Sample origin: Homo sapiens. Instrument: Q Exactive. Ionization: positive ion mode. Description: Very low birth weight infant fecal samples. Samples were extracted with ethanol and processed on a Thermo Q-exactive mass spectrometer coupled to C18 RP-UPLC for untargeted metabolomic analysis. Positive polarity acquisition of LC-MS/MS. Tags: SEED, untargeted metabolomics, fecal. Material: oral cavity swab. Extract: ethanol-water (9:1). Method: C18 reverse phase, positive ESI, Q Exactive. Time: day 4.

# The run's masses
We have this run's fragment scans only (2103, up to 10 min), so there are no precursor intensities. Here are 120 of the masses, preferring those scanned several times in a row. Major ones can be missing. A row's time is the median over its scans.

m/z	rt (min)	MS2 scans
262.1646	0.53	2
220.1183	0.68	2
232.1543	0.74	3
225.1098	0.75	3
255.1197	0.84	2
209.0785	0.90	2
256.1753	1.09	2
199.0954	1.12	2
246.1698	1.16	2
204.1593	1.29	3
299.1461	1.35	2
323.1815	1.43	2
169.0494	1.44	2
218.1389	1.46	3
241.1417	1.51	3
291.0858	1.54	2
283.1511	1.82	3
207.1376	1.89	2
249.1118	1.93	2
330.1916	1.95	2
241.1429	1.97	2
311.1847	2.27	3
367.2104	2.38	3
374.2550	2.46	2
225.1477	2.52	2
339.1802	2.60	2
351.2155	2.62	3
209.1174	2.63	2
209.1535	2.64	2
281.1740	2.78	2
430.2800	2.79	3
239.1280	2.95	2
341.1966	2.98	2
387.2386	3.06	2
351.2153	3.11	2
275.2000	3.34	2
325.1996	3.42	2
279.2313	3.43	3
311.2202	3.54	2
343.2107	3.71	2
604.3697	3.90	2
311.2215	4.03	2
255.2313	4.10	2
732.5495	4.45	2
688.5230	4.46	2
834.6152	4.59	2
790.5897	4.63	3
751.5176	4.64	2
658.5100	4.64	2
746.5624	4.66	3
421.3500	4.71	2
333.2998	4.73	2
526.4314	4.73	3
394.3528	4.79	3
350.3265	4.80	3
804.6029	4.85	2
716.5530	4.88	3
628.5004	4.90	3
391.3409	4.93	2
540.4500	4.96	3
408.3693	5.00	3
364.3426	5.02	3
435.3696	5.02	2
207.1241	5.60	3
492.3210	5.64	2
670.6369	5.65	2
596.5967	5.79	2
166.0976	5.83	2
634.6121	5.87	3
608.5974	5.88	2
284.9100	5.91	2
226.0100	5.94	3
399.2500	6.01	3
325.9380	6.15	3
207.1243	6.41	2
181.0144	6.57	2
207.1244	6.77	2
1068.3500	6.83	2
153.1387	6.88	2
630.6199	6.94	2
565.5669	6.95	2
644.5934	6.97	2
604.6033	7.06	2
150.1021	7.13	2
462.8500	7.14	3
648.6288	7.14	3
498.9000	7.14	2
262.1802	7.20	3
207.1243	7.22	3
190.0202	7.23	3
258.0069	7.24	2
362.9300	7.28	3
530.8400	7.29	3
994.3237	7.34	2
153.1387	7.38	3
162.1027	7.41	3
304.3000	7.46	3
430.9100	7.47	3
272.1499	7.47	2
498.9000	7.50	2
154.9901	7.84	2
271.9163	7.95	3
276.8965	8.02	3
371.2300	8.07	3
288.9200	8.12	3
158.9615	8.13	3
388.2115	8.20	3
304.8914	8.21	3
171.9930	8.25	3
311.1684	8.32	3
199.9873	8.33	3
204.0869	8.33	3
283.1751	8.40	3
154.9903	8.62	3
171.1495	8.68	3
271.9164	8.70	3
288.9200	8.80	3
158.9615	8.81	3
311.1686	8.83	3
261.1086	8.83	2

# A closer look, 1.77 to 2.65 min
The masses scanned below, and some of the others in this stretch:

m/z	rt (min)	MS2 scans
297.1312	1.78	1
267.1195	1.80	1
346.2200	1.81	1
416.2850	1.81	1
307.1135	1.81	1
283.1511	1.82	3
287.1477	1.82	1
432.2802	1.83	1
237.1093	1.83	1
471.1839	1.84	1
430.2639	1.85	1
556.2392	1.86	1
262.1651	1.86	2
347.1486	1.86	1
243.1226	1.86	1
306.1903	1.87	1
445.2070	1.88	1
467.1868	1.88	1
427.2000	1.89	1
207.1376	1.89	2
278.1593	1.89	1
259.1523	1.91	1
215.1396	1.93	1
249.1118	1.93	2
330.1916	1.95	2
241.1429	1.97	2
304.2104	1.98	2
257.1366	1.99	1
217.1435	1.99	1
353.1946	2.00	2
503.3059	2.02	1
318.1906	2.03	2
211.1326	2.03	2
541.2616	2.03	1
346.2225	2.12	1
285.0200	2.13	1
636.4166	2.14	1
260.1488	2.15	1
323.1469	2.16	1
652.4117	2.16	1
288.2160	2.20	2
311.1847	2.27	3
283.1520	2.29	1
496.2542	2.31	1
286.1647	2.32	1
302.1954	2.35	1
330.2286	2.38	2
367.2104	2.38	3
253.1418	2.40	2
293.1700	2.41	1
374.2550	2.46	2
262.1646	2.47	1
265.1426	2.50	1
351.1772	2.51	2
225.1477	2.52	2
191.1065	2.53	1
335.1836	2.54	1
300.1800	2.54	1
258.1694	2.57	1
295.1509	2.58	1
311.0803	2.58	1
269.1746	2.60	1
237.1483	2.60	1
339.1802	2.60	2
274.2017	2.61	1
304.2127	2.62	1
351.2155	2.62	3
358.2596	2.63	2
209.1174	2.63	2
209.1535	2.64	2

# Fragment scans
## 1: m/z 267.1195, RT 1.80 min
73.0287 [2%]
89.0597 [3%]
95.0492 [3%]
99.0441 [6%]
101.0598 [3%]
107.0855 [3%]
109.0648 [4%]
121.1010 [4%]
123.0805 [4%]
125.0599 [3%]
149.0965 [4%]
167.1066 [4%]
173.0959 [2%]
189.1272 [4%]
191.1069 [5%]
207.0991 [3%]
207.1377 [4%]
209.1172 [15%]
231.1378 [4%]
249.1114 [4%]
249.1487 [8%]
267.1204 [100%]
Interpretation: C12H20NaO5+; most likely C12H20O5 as [M+Na]+. No structure assigned.
Peak assignments:
73.0287: C3H5O2+ (C9H15NaO3 lost)
89.0597: C4H9O2+ (C8H11NaO3 lost)
95.0492: C6H7O+ (C6H13NaO4 lost)
99.0441: C5H7O2+ (C7H13NaO3 lost)
101.0598: C5H9O2+ (C7H11NaO3 lost)
107.0855: C8H11+ (C4H9NaO5 lost)
109.0648: C7H9O+ (C5H11NaO4 lost)
121.1010: C9H13+ (C3H7NaO5 lost)
123.0805: C8H11O+ (C4H9NaO4 lost)
125.0599: C7H9O2+ (C5H11NaO3 lost)
149.0965: C10H13O+
167.1066: C10H15O2+ (C2H5NaO3 lost)
173.0959: C12H13O+
191.1069: C12H15O2+
207.0991: C10H16NaO3+ (C2H4O2 lost)
209.1172: C12H17O3+
249.1114: C12H18NaO4+ (H2O lost)
267.1204: precursor

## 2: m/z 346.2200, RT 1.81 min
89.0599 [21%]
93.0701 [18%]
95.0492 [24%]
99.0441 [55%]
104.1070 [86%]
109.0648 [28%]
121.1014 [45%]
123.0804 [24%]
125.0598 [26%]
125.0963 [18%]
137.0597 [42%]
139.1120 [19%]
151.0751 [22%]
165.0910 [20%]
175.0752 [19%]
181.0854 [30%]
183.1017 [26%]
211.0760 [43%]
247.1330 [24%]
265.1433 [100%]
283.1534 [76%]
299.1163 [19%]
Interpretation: Best ion formula, uncertain: C17H32NO6+.
Peak assignments:
89.0599: C4H9O2+
93.0701: C7H9+
95.0492: C6H7O+
99.0441: C5H7O2+
109.0648: C7H9O+
121.1014: C9H13+
123.0804: C8H11O+
125.0598: C7H9O2+
125.0963: C8H13O+
137.0597: C8H9O2+
139.1120: C9H15O+
151.0751: C9H11O2+
165.0910: C10H13O2+
175.0752: C11H11O2+
181.0854: C10H13O3+
183.1017: C10H15O3+ (C7H17NO3 lost)
247.1330: C15H19O3+
265.1433: C15H21O4+
283.1534: C15H23O5+

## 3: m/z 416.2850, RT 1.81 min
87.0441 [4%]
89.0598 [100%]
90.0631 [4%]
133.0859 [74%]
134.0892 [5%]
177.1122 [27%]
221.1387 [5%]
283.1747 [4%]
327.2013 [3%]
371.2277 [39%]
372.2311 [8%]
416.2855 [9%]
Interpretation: C18H42NO9+; most likely C18H38O9 as [M+NH4]+. No structure assigned. Likely class: Organooxygen compounds.
Structure candidates for C18H38O9 [M+NH4]+, most likely first:
3,6,9,12,15,18,21,24-octaoxahexacosan-1-ol, CCOCCOCCOCCOCCOCCOCCOCCOCCO, p=41%
not listed, p=59%
Peak assignments:
89.0598: C4H9O2+
133.0859: C6H13O3+
177.1122: C8H17O4+
221.1387: C10H21O5+
371.2277: C16H35O9+ (C2H7N lost)
416.2855: precursor

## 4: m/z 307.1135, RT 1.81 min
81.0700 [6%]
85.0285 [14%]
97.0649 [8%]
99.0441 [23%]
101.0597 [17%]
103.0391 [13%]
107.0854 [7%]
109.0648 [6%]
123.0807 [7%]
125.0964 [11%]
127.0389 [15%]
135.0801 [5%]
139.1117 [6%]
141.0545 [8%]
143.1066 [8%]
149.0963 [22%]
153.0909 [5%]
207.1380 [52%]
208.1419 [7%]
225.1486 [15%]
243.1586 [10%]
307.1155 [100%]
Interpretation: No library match. No formula scored well. Small ions: 125.0964 C8H13O+, 123.0807 C8H11O+, 107.0854 C8H11+, 103.0391 C4H7O3+, 85.0285 C4H5O2+, 81.0700 C6H9+.

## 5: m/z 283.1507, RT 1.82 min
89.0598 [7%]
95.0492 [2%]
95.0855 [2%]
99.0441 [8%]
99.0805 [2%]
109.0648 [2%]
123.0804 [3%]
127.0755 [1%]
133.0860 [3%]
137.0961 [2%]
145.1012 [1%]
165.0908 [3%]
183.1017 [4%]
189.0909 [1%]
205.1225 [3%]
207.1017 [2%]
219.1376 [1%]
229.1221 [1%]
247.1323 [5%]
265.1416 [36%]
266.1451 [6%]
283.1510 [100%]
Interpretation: C13H24NaO5+; most likely C13H24O5 as [M+Na]+. No structure assigned. A better scan would help confirm this.
Peak assignments:
89.0598: C4H9O2+ (C9H15NaO3 lost)
95.0492: C6H7O+
95.0855: C7H11+ (C6H13NaO5 lost)
99.0441: C5H7O2+ (C8H17NaO3 lost)
99.0805: C6H11O+ (C7H13NaO4 lost)
109.0648: C7H9O+
123.0804: C8H11O+
133.0860: C6H13O3+ (C7H11NaO2 lost)
137.0961: C9H13O+
165.0908: C10H13O2+
183.1017: C10H15O3+
205.1225: C13H17O2+
265.1416: C13H22NaO4+ (H2O lost)
283.1510: precursor

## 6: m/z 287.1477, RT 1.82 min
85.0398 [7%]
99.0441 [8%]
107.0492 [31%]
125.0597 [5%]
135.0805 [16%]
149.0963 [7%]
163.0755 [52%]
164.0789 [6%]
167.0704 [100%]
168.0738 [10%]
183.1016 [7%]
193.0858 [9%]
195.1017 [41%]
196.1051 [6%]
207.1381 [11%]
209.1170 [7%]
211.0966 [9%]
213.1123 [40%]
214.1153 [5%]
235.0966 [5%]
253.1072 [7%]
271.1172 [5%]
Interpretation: C14H23O6+; most likely C14H22O6 as [M+H]+. No structure assigned.
Structure candidates for C14H22O6 [M+H]+, most likely first:
COc1cc(CCCO)cc(OC)c1OC(CO)CO, p=14%
not listed, p=86%
Peak assignments:
99.0441: C5H7O2+ (C9H16O4 lost)
107.0492: C7H7O+ (C7H16O5 lost)
125.0597: C7H9O2+ (C7H14O4 lost)
135.0805: C9H11O+ (C5H12O5 lost)
149.0963: C10H13O+ (C4H10O5 lost)
167.0704: C9H11O3+ (C5H12O3 lost)
183.1016: C10H15O3+ (C4H8O3 lost)
193.0858: C11H13O3+
195.1017: C11H15O3+ (C3H8O3 lost)
207.1381: C13H19O2+ (CH4O4 lost)
209.1170: C12H17O3+ (C2H6O3 lost)
211.0966: C11H15O4+ (C3H8O2 lost)
213.1123: C11H17O4+ (C3H6O2 lost)
235.0966: C13H15O4+
253.1072: C13H17O5+
271.1172: C13H19O6+ (CH4 lost)

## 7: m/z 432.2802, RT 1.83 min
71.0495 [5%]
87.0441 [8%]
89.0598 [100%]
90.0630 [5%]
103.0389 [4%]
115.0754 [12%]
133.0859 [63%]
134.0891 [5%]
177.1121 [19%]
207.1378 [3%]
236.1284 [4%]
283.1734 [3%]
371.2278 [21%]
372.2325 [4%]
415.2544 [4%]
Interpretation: Likely Nonaethylene glycol, OCCOCCOCCOCCOCCOCCOCCOCCOCCO (C18H38O10, [M+NH4]+). Likely class: Organooxygen compounds.
Structure candidates for C18H38O10 [M+NH4]+, most likely first:
Nonaethylene glycol, OCCOCCOCCOCCOCCOCCOCCOCCOCCO, p=85%
not listed, p=15%
Peak assignments:
71.0495: C4H7O+
87.0441: C4H7O2+
89.0598: C4H9O2+
115.0754: C6H11O2+
133.0859: C6H13O3+
177.1121: C8H17O4+
236.1284: C13H18NO3+
371.2278: C16H35O9+ (C2H7NO lost)

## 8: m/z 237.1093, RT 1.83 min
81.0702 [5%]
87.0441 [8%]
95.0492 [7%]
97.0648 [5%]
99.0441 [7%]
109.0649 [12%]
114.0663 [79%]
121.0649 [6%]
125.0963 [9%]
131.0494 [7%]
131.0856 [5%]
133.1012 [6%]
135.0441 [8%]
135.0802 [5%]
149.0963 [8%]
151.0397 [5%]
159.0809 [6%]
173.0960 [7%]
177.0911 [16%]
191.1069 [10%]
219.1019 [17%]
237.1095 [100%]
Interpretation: The ion is C11H18NaO4+. This ion alone may not settle the call.

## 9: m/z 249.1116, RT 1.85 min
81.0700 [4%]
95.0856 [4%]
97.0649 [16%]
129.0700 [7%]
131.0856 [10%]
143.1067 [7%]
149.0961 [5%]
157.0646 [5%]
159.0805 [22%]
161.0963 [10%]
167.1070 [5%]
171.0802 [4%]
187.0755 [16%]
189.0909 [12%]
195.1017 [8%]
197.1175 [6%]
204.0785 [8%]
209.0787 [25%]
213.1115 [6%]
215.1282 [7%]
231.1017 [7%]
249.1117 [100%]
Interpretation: C14H17O4+; most likely C14H16O4 as [M+H]+. No structure assigned.
Peak assignments:
81.0700: C6H9+ (C8H8O4 lost)
95.0856: C7H11+ (C7H6O4 lost)
97.0649: C6H9O+ (C8H8O3 lost)
129.0700: C10H9+ (C4H8O4 lost)
131.0856: C10H11+ (C4H6O4 lost)
149.0961: C10H13O+ (C4H4O3 lost)
157.0646: C11H9O+ (C3H8O3 lost)
159.0805: C11H11O+ (C3H6O3 lost)
161.0963: C11H13O+ (C3H4O3 lost)
167.1070: C10H15O2+ (C4H2O2 lost)
171.0802: C12H11O+ (C2H6O3 lost)
187.0755: C12H11O2+ (C2H6O2 lost)
189.0909: C12H13O2+ (C2H4O2 lost)
195.1017: C11H15O3+ (C3H2O lost)
204.0785: C12H12O3+•
231.1017: C14H15O3+ (H2O lost)
249.1117: precursor

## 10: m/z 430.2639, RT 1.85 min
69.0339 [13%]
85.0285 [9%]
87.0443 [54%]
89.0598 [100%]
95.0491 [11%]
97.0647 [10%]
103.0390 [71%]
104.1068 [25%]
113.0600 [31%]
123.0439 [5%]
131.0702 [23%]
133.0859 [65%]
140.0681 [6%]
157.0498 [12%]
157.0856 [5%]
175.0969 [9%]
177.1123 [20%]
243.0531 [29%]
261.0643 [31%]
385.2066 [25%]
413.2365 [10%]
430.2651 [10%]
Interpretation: Best ion formula, uncertain: C18H40NO10+.
Peak assignments:
69.0339: C4H5O+
85.0285: C4H5O2+
87.0443: C4H7O2+
89.0598: C4H9O2+
95.0491: C6H7O+
97.0647: C6H9O+
103.0390: C4H7O3+
113.0600: C6H9O2+
123.0439: C7H7O2+
131.0702: C6H11O3+
133.0859: C6H13O3+
157.0498: C7H9O4+
157.0856: C8H13O3+
175.0969: C8H15O4+
177.1123: C8H17O4+
385.2066: C16H33O10+ (C2H7N lost)
413.2365: C18H37O10+ (NH3 lost)
430.2651: precursor

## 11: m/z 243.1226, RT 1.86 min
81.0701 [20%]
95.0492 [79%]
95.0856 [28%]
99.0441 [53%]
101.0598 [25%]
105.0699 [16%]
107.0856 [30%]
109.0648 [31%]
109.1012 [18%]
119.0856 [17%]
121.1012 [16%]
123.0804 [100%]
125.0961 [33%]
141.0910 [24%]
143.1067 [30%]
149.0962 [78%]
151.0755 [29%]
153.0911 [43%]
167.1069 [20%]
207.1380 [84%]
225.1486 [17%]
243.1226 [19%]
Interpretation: C12H19O5+; most likely C12H18O5 as [M+H]+. No structure assigned.
Peak assignments:
81.0701: C6H9+ (C6H10O5 lost)
95.0492: C6H7O+ (C6H12O4 lost)
95.0856: C7H11+ (C5H8O5 lost)
99.0441: C5H7O2+ (C7H12O3 lost)
101.0598: C5H9O2+ (C7H10O3 lost)
105.0699: C8H9+ (C4H10O5 lost)
107.0856: C8H11+ (C4H8O5 lost)
109.0648: C7H9O+ (C5H10O4 lost)
109.1012: C8H13+ (C4H6O5 lost)
119.0856: C9H11+ (C3H8O5 lost)
121.1012: C9H13+ (C3H6O5 lost)
123.0804: C8H11O+ (C4H8O4 lost)
125.0961: C8H13O+ (C4H6O4 lost)
141.0910: C8H13O2+ (C4H6O3 lost)
143.1067: C8H15O2+ (C4H4O3 lost)
149.0962: C10H13O+ (C2H6O4 lost)
151.0755: C9H11O2+ (C3H8O3 lost)
153.0911: C9H13O2+ (C3H6O3 lost)
167.1069: C10H15O2+ (C2H4O3 lost)
243.1226: precursor

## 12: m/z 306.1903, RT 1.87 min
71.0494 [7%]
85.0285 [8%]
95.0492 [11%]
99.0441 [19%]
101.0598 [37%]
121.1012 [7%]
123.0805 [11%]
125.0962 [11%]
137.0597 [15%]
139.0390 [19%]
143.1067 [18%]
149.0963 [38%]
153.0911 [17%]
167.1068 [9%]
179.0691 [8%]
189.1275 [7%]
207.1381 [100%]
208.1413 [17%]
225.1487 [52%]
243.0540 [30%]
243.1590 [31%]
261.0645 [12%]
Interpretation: C14H28NO6+; most likely C14H24O6 as [M+NH4]+. No structure assigned.
Peak assignments:
71.0494: C4H7O+
85.0285: C4H5O2+
95.0492: C6H7O+
99.0441: C5H7O2+
101.0598: C5H9O2+
121.1012: C9H13+
123.0805: C8H11O+
125.0962: C8H13O+ (C6H15NO5 lost)
137.0597: C8H9O2+
139.0390: C7H7O3+
143.1067: C8H15O2+ (C6H13NO4 lost)
149.0963: C10H13O+
153.0911: C9H13O2+
167.1068: C10H15O2+
189.1275: C13H17O+
207.1381: C13H19O2+
225.1487: C13H21O3+
243.1590: C13H23O4+ (CH5NO2 lost)

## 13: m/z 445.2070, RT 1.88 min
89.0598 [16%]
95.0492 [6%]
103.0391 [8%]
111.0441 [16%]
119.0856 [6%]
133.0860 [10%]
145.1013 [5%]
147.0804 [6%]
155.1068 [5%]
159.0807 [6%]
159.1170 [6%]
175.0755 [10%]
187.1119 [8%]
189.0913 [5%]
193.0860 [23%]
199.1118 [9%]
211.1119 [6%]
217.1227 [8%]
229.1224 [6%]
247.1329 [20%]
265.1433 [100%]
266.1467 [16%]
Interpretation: Level 3: C21H32O10 | [M+H]+ | CC(C=CC1(O)C2(C)COC1(C)CC(OC1OC(CO)C(O)C(O)C1O)C2)=CC(=O)O or isomer.
Peak assignments:
95.0492: C6H7O+
111.0441: C6H7O2+
119.0856: C9H11+
145.1013: C11H13+
147.0804: C10H11O+
159.0807: C11H11O+
159.1170: C12H15+
175.0755: C11H11O2+
187.1119: C13H15O+
189.0913: C12H13O2+
193.0860: C11H13O3+
199.1118: C14H15O+
211.1119: C15H15O+
217.1227: C14H17O2+
229.1224: C15H17O2+
247.1329: C15H19O3+ (C6H14O7 lost)
265.1433: C15H21O4+ (C6H12O6 lost)

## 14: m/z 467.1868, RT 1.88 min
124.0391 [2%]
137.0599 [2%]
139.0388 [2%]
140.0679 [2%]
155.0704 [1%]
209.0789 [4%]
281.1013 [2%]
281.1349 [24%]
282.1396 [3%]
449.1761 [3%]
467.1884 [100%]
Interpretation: Comes out with scan 13, and together they fit one molecule, C21H32O10, as [M+H]+ there and [M+Na]+ here. Without that clue: Tentatively dihydrophaseic acid 4-O-glucoside, CC(C=CC1(O)C2(C)COC1(C)CC(OC1OC(CO)C(O)C(O)C1O)C2)=CC(=O)O or a related isomer (C21H32O10, [M+Na]+). This ion alone may not settle the call.
Peak assignments:
137.0599: C8H9O2+
139.0388: C7H7O3+
209.0789: C9H14NaO4+
281.1349: C13H22NaO5+ (C8H10O5 lost)
449.1761: C21H30NaO9+ (H2O lost)
467.1884: precursor

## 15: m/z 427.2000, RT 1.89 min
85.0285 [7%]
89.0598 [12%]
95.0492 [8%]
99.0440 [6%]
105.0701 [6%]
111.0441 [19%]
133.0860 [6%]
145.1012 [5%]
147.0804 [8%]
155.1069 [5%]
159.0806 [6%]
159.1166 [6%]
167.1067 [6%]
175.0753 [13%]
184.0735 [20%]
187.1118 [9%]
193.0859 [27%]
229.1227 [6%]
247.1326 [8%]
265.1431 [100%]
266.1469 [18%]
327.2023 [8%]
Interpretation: Probably not a sample metabolite as such: calcium adduct ion, CaC18H33N3O6+.

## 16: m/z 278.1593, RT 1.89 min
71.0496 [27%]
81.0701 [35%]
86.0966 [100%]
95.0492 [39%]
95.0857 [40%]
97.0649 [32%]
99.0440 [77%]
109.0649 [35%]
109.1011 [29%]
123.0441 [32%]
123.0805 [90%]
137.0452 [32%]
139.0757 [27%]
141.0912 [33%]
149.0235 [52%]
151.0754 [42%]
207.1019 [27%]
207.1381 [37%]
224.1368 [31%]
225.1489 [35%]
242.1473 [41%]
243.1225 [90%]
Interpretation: The ion is C12H24NO6+. A better scan would help confirm this.
Peak assignments:
71.0496: C4H7O+
81.0701: C6H9+ (C6H15NO6 lost)
95.0492: C6H7O+
95.0857: C7H11+ (C5H13NO6 lost)
97.0649: C6H9O+ (C6H15NO5 lost)
99.0440: C5H7O2+ (C7H17NO4 lost)
109.0649: C7H9O+
109.1011: C8H13+ (C4H11NO6 lost)
123.0441: C7H7O2+
123.0805: C8H11O+
137.0452: C4H9O5+ (C8H15NO lost)
139.0757: C8H11O2+
141.0912: C8H13O2+ (C4H11NO4 lost)
149.0235: C8H5O3+
151.0754: C9H11O2+
207.1019: C12H15O3+
243.1225: C12H19O5+ (H2O + NH3 lost)

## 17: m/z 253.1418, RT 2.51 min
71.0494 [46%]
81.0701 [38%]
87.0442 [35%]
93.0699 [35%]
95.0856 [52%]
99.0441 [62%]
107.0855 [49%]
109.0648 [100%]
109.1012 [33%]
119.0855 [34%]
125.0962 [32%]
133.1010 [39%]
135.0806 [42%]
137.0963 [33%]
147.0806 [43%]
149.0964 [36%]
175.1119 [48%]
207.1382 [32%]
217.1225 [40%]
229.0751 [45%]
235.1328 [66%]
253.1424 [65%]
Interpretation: The ion is C14H21O4+.
Peak assignments:
71.0494: C4H7O+ (C10H14O3 lost)
81.0701: C6H9+ (C8H12O4 lost)
87.0442: C4H7O2+ (C10H14O2 lost)
93.0699: C7H9+ (C7H12O4 lost)
95.0856: C7H11+ (C7H10O4 lost)
99.0441: C5H7O2+ (C9H14O2 lost)
107.0855: C8H11+ (C6H10O4 lost)
109.0648: C7H9O+ (C7H12O3 lost)
109.1012: C8H13+ (C6H8O4 lost)
119.0855: C9H11+ (C5H10O4 lost)
125.0962: C8H13O+ (C6H8O3 lost)
133.1010: C10H13+ (C4H8O4 lost)
135.0806: C9H11O+ (C5H10O3 lost)
137.0963: C9H13O+ (C5H8O3 lost)
147.0806: C10H11O+ (C4H10O3 lost)
149.0964: C10H13O+ (C4H8O3 lost)
175.1119: C12H15O+ (C2H6O3 lost)
207.1382: C13H19O2+ (CH2O2 lost)
217.1225: C14H17O2+ (2 H2O lost)
235.1328: C14H19O3+ (H2O lost)
253.1424: precursor

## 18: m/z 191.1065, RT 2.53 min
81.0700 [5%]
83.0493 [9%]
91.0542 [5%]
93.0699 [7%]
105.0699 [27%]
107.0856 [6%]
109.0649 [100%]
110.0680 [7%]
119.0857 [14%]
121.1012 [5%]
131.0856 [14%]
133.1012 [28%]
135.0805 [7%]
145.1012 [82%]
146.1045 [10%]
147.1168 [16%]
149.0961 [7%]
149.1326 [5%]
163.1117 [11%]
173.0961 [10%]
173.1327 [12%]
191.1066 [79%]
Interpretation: The ion is C12H15O2+.
Peak assignments:
81.0700: C6H9+ (C6H6O2 lost)
83.0493: C5H7O+ (C7H8O lost)
91.0542: C7H7+ (C5H8O2 lost)
93.0699: C7H9+ (C5H6O2 lost)
105.0699: C8H9+ (C4H6O2 lost)
107.0856: C8H11+ (C4H4O2 lost)
109.0649: C7H9O+ (C5H6O lost)
119.0857: C9H11+ (C3H4O2 lost)
121.1012: C9H13+ (C3H2O2 lost)
131.0856: C10H11+ (C2H4O2 lost)
133.1012: C10H13+ (C2H2O2 lost)
135.0805: C9H11O+ (C3H4O lost)
145.1012: C11H13+ (CH2O2 lost)
147.1168: C11H15+ (CO2 lost)
149.0961: C10H13O+ (C2H2O lost)
163.1117: C11H15O+ (CO lost)
173.0961: C12H13O+ (H2O lost)
191.1066: precursor

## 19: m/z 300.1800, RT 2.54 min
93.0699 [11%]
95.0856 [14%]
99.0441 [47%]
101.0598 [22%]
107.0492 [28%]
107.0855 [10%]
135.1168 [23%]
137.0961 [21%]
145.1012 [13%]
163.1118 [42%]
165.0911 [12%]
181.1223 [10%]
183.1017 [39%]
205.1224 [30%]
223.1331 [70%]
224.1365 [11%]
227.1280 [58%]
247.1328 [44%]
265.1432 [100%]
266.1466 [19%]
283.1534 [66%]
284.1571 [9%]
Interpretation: C15H26NO5+; most likely C15H22O5 as [M+NH4]+. No structure assigned.
Structure candidates for C15H22O5 [M+NH4]+, most likely first:
artemisinin, CC1CCC2C(C)C(=O)OC3OC4(C)CCC1C32OO4, p=8%
Pleurospiroketal A, C=C1C2CCC(C)(O)C(O)C2OC12OC(C)(C)CC2=O, p=4%
4,4-bis(2-oxopropyl)nonane-2,5,8-trione, CC(=O)CCC(=O)C(CC(C)=O)(CC(C)=O)CC(C)=O, p=4%
C=C1C(=O)OC(CC(C)=O)C1CC(=O)C(C)CCCO, p=3%
not listed, p=81%
Peak assignments:
93.0699: C7H9+
95.0856: C7H11+
99.0441: C5H7O2+
101.0598: C5H9O2+ (C10H17NO3 lost)
107.0492: C7H7O+ (C8H19NO4 lost)
107.0855: C8H11+ (C7H15NO5 lost)
135.1168: C10H15+ (C5H11NO5 lost)
137.0961: C9H13O+ (C6H13NO4 lost)
145.1012: C11H13+
163.1118: C11H15O+ (C4H11NO4 lost)
165.0911: C10H13O2+ (C5H13NO3 lost)
181.1223: C11H17O2+ (C4H9NO3 lost)
183.1017: C10H15O3+ (C5H11NO2 lost)
205.1224: C13H17O2+
223.1331: C13H19O3+ (C2H7NO2 lost)
227.1280: C12H19O4+ (C3H7NO lost)
247.1328: C15H19O3+ (2 H2O + NH3 lost)
265.1432: C15H21O4+ (H2O + NH3 lost)
283.1534: C15H23O5+ (NH3 lost)

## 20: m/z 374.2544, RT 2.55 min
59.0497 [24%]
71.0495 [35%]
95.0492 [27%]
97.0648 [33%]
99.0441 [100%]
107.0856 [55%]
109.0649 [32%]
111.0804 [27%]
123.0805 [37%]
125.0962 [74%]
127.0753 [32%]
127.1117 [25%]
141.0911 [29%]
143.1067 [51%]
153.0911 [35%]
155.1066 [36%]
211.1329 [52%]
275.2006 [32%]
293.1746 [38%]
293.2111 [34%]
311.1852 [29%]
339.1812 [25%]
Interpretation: C19H36NO6+; most likely C19H32O6 as [M+NH4]+. No structure assigned.
Peak assignments:
59.0497: C3H7O+
71.0495: C4H7O+
95.0492: C6H7O+
97.0648: C6H9O+
99.0441: C5H7O2+
107.0856: C8H11+
109.0649: C7H9O+
111.0804: C7H11O+
123.0805: C8H11O+
125.0962: C8H13O+
127.0753: C7H11O2+
127.1117: C8H15O+
141.0911: C8H13O2+
143.1067: C8H15O2+
153.0911: C9H13O2+
155.1066: C9H15O2+
211.1329: C12H19O3+ (C7H17NO3 lost)
275.2006: C18H27O2+
293.1746: C17H25O4+
293.2111: C18H29O3+
311.1852: C17H27O5+

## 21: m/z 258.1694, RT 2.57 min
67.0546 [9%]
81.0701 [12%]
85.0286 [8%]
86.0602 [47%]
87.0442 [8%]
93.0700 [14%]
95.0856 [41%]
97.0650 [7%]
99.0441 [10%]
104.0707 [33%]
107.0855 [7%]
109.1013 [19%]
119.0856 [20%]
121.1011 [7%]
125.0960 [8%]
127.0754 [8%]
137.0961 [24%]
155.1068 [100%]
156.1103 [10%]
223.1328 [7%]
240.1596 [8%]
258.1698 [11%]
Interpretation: The ion is C13H24NO4+.
Peak assignments:
67.0546: C5H7+ (C8H17NO4 lost)
81.0701: C6H9+ (C7H15NO4 lost)
85.0286: C4H5O2+ (C9H19NO2 lost)
86.0602: C4H8NO+ (C9H16O3 lost)
87.0442: C4H7O2+ (C9H17NO2 lost)
93.0700: C7H9+ (C6H15NO4 lost)
95.0856: C7H11+ (C6H13NO4 lost)
97.0650: C6H9O+ (C7H15NO3 lost)
99.0441: C5H7O2+ (C8H17NO2 lost)
104.0707: C4H10NO2+ (C9H14O2 lost)
107.0855: C8H11+ (C5H13NO4 lost)
109.1013: C8H13+ (C5H11NO4 lost)
119.0856: C9H11+
121.1011: C9H13+ (C4H11NO4 lost)
125.0960: C8H13O+ (C5H11NO3 lost)
127.0754: C7H11O2+ (C6H13NO2 lost)
137.0961: C9H13O+ (C4H11NO3 lost)
155.1068: C9H15O2+ (C4H9NO2 lost)
223.1328: C13H19O3+ (H2O + NH3 lost)
240.1596: C13H22NO3+ (H2O lost)
258.1698: precursor

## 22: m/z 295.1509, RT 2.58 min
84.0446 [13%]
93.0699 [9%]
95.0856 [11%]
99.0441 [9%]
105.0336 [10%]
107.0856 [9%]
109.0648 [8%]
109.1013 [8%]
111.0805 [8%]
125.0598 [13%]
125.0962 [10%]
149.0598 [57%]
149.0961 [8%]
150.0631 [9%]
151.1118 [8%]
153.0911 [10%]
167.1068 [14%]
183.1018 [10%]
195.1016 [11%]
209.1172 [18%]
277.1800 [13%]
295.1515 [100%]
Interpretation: The ion is C14H24NaO5+. This ion alone may not settle the call.
Peak assignments:
93.0699: C7H9+
95.0856: C7H11+
99.0441: C5H7O2+ (C9H17NaO3 lost)
105.0336: C7H5O+
107.0856: C8H11+ (C6H13NaO5 lost)
109.0648: C7H9O+ (C7H15NaO4 lost)
109.1013: C8H13+ (C6H11NaO5 lost)
111.0805: C7H11O+ (C7H13NaO4 lost)
125.0598: C7H9O2+ (C7H15NaO3 lost)
125.0962: C8H13O+ (C6H11NaO4 lost)
149.0598: C9H9O2+
149.0961: C10H13O+
151.1118: C10H15O+ (C4H9NaO4 lost)
153.0911: C9H13O2+ (C5H11NaO3 lost)
167.1068: C10H15O2+ (C4H9NaO3 lost)
183.1018: C10H15O3+ (C4H9NaO2 lost)
195.1016: C11H15O3+
209.1172: C12H17O3+
295.1515: precursor

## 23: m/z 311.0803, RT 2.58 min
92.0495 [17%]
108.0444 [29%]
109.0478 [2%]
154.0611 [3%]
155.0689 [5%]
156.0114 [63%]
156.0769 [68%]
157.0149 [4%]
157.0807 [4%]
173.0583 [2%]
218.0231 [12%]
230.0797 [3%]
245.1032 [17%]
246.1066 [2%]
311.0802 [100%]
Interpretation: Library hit: Sulfadimethoxine; C12H14N4O4S; [M+H]+; COc1cc(NS(=O)(=O)c2ccc(N)cc2)nc(OC)n1. Could also be Sulfadoxine (COc1ncnc(NS(=O)(=O)c2ccc(N)cc2)c1OC).
Peak assignments:
92.0495: C6H6N+
108.0444: C6H6NO+
154.0611: C6H8N3O2+ (C6H7NO2S lost)
156.0114: C6H6NO2S+ (C6H9N3O2 lost)
156.0769: C6H10N3O2+ (C6H5NO2S lost)
218.0231: C6H8N3O4S+ (C6H7N lost)
245.1032: C12H13N4O2+ (H2O2S lost)
311.0802: precursor

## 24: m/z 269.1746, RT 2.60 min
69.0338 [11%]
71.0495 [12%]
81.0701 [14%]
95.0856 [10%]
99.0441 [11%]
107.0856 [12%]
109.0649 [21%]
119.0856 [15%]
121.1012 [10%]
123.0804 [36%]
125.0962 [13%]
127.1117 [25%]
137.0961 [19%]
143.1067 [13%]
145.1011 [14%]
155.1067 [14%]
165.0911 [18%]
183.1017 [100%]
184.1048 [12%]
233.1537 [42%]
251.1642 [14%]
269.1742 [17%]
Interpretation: The ion is C15H25O4+.
Peak assignments:
69.0338: C4H5O+
71.0495: C4H7O+ (C11H18O3 lost)
81.0701: C6H9+ (C9H16O4 lost)
95.0856: C7H11+ (C8H14O4 lost)
99.0441: C5H7O2+ (C10H18O2 lost)
107.0856: C8H11+ (C7H14O4 lost)
109.0649: C7H9O+ (C8H16O3 lost)
119.0856: C9H11+ (C6H14O4 lost)
121.1012: C9H13+ (C6H12O4 lost)
123.0804: C8H11O+ (C7H14O3 lost)
125.0962: C8H13O+ (C7H12O3 lost)
127.1117: C8H15O+ (C7H10O3 lost)
137.0961: C9H13O+ (C6H12O3 lost)
143.1067: C8H15O2+ (C7H10O2 lost)
145.1011: C11H13+
155.1067: C9H15O2+ (C6H10O2 lost)
165.0911: C10H13O2+ (C5H12O2 lost)
183.1017: C10H15O3+ (C5H10O lost)
233.1537: C15H21O2+ (2 H2O lost)
251.1642: C15H23O3+ (H2O lost)
269.1742: precursor

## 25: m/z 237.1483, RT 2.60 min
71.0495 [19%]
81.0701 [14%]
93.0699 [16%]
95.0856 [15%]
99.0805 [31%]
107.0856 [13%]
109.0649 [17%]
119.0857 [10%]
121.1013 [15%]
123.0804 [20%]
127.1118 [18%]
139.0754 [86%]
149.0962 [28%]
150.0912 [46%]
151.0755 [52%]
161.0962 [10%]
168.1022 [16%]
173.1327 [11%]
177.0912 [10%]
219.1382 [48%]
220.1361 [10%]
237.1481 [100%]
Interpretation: C14H21O3+; most likely C14H20O3 as [M+H]+. No structure assigned.
Peak assignments:
71.0495: C4H7O+ (C10H14O2 lost)
81.0701: C6H9+ (C8H12O3 lost)
93.0699: C7H9+ (C7H12O3 lost)
95.0856: C7H11+ (C7H10O3 lost)
99.0805: C6H11O+ (C8H10O2 lost)
107.0856: C8H11+ (C6H10O3 lost)
109.0649: C7H9O+ (C7H12O2 lost)
119.0857: C9H11+ (C5H10O3 lost)
121.1013: C9H13+ (C5H8O3 lost)
123.0804: C8H11O+ (C6H10O2 lost)
127.1118: C8H15O+ (C6H6O2 lost)
139.0754: C8H11O2+ (C6H10O lost)
149.0962: C10H13O+ (C4H8O2 lost)
151.0755: C9H11O2+ (C5H10O lost)
161.0962: C11H13O+ (C3H8O2 lost)
173.1327: C13H17+ (CH2O2 + H2O lost)
177.0912: C11H13O2+ (C3H8O lost)
219.1382: C14H19O2+ (H2O lost)
237.1481: precursor

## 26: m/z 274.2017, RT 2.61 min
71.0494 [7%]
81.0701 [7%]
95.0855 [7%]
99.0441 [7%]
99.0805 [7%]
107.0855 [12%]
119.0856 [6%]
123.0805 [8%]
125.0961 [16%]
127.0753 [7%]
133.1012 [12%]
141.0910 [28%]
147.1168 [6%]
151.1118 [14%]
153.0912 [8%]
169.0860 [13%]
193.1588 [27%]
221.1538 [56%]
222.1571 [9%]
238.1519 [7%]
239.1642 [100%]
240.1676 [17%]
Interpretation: Best ion formula, uncertain: C14H28NO4+.
Peak assignments:
71.0494: C4H7O+
81.0701: C6H9+ (C8H19NO4 lost)
95.0855: C7H11+ (C7H17NO4 lost)
99.0441: C5H7O2+ (C9H21NO2 lost)
99.0805: C6H11O+ (C8H17NO3 lost)
107.0855: C8H11+
119.0856: C9H11+
123.0805: C8H11O+
125.0961: C8H13O+ (C6H15NO3 lost)
127.0753: C7H11O2+ (C7H17NO2 lost)
133.1012: C10H13+
141.0910: C8H13O2+ (C6H15NO2 lost)
147.1168: C11H15+
193.1588: C13H21O+
221.1538: C14H21O2+ (2 H2O + NH3 lost)
239.1642: C14H23O3+ (H2O + NH3 lost)

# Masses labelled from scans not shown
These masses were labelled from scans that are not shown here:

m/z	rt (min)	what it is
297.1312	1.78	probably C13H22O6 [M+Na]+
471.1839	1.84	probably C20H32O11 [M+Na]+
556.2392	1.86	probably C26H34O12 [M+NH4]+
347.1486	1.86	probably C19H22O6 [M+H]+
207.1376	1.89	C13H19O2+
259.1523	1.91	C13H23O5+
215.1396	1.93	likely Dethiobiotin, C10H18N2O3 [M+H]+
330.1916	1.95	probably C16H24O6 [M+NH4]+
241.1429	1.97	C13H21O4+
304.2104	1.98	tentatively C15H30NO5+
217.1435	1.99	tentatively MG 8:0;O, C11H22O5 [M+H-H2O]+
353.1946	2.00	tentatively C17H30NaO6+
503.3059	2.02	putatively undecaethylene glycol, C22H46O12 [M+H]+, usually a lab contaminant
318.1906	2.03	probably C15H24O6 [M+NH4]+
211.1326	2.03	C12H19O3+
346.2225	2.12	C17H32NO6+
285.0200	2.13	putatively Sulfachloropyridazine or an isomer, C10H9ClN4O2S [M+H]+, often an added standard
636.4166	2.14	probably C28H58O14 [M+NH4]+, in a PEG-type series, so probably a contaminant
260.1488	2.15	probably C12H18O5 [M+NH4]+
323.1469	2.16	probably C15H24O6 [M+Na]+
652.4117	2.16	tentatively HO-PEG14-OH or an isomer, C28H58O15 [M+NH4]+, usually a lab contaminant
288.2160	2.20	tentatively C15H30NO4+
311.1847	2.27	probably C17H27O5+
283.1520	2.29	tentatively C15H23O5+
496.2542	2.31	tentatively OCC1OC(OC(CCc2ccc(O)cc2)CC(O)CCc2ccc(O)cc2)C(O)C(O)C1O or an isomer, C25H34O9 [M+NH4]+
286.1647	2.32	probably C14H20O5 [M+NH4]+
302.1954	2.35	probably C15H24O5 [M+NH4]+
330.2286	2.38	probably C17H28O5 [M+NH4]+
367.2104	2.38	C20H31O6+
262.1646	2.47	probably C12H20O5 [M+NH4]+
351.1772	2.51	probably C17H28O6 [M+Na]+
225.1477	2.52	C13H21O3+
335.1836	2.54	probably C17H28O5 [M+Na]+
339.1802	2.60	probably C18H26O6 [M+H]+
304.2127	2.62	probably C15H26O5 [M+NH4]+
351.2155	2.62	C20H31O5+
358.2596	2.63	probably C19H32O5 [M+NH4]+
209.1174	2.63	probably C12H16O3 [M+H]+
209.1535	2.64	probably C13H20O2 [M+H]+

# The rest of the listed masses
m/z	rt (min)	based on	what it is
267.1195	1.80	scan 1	probably C12H20O5 [M+Na]+
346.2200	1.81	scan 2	tentatively C17H32NO6+
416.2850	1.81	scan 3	probably C18H38O9 [M+NH4]+, in a PEG-type series, so probably a contaminant
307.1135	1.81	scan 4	no label
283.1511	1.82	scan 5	probably C13H24O5 [M+Na]+
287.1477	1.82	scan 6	probably C14H22O6 [M+H]+
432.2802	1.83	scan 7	likely Nonaethylene glycol, C18H38O10 [M+NH4]+, usually a lab contaminant
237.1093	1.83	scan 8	probably C11H18NaO4+
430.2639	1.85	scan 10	tentatively C18H40NO10+
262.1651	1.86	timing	probably [M+NH4]+ of the molecule that gives 267.1195 (C12H20O5)
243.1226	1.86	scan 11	probably C12H18O5 [M+H]+
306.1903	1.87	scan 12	probably C14H24O6 [M+NH4]+
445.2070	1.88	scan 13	tentatively CC(C=CC1(O)C2(C)COC1(C)CC(OC1OC(CO)C(O)C(O)C1O)C2)=CC(=O)O or an isomer, C21H32O10 [M+H]+
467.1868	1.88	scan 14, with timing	tentatively dihydrophaseic acid 4-O-glucoside or an isomer, C21H32O10 [M+Na]+, though it may just be [M+Na]+ of the molecule that gives 445.2070 (C21H32O10)
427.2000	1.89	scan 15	probably a calcium adduct ion
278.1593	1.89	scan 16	probably C12H24NO6+
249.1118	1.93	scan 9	probably C14H16O4 [M+H]+
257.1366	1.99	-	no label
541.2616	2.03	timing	probably [M+K]+ of the molecule that gives 503.3059 (putatively undecaethylene glycol), usually a lab contaminant
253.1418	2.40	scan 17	C14H21O4+
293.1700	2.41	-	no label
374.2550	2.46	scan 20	probably C19H32O6 [M+NH4]+
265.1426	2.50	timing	probably [M+H-H2O]+ of the molecule that gives 300.1800 (C15H22O5)
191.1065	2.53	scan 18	C12H15O2+
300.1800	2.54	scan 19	probably C15H22O5 [M+NH4]+
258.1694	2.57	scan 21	C13H24NO4+
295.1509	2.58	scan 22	probably C14H24NaO5+
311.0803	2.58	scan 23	putatively Sulfadimethoxine or an isomer, C12H14N4O4S [M+H]+, often an added standard
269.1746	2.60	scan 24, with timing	probably [M+H-H2O]+ of the molecule that gives 304.2127 (C15H26O5)
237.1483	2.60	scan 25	probably C14H20O3 [M+H]+
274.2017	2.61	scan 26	tentatively C14H28NO4+

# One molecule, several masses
- At 1.80 min, 2 masses probably come from one molecule, C12H20O5: 267.1195 [M+Na]+ and 262.1651 [M+NH4]+.
- At 2.02 min, 2 masses probably come from one molecule, putatively undecaethylene glycol (C22H46O12), usually a lab contaminant: 503.3059 [M+H]+ and 541.2616 [M+K]+.
- At 2.54 min, 2 masses probably come from one molecule, C15H22O5: 300.1800 [M+NH4]+ and 265.1426 [M+H-H2O]+.
- At 2.62 min, 2 masses probably come from one molecule, C15H26O5: 304.2127 [M+NH4]+ and 269.1746 [M+H-H2O]+.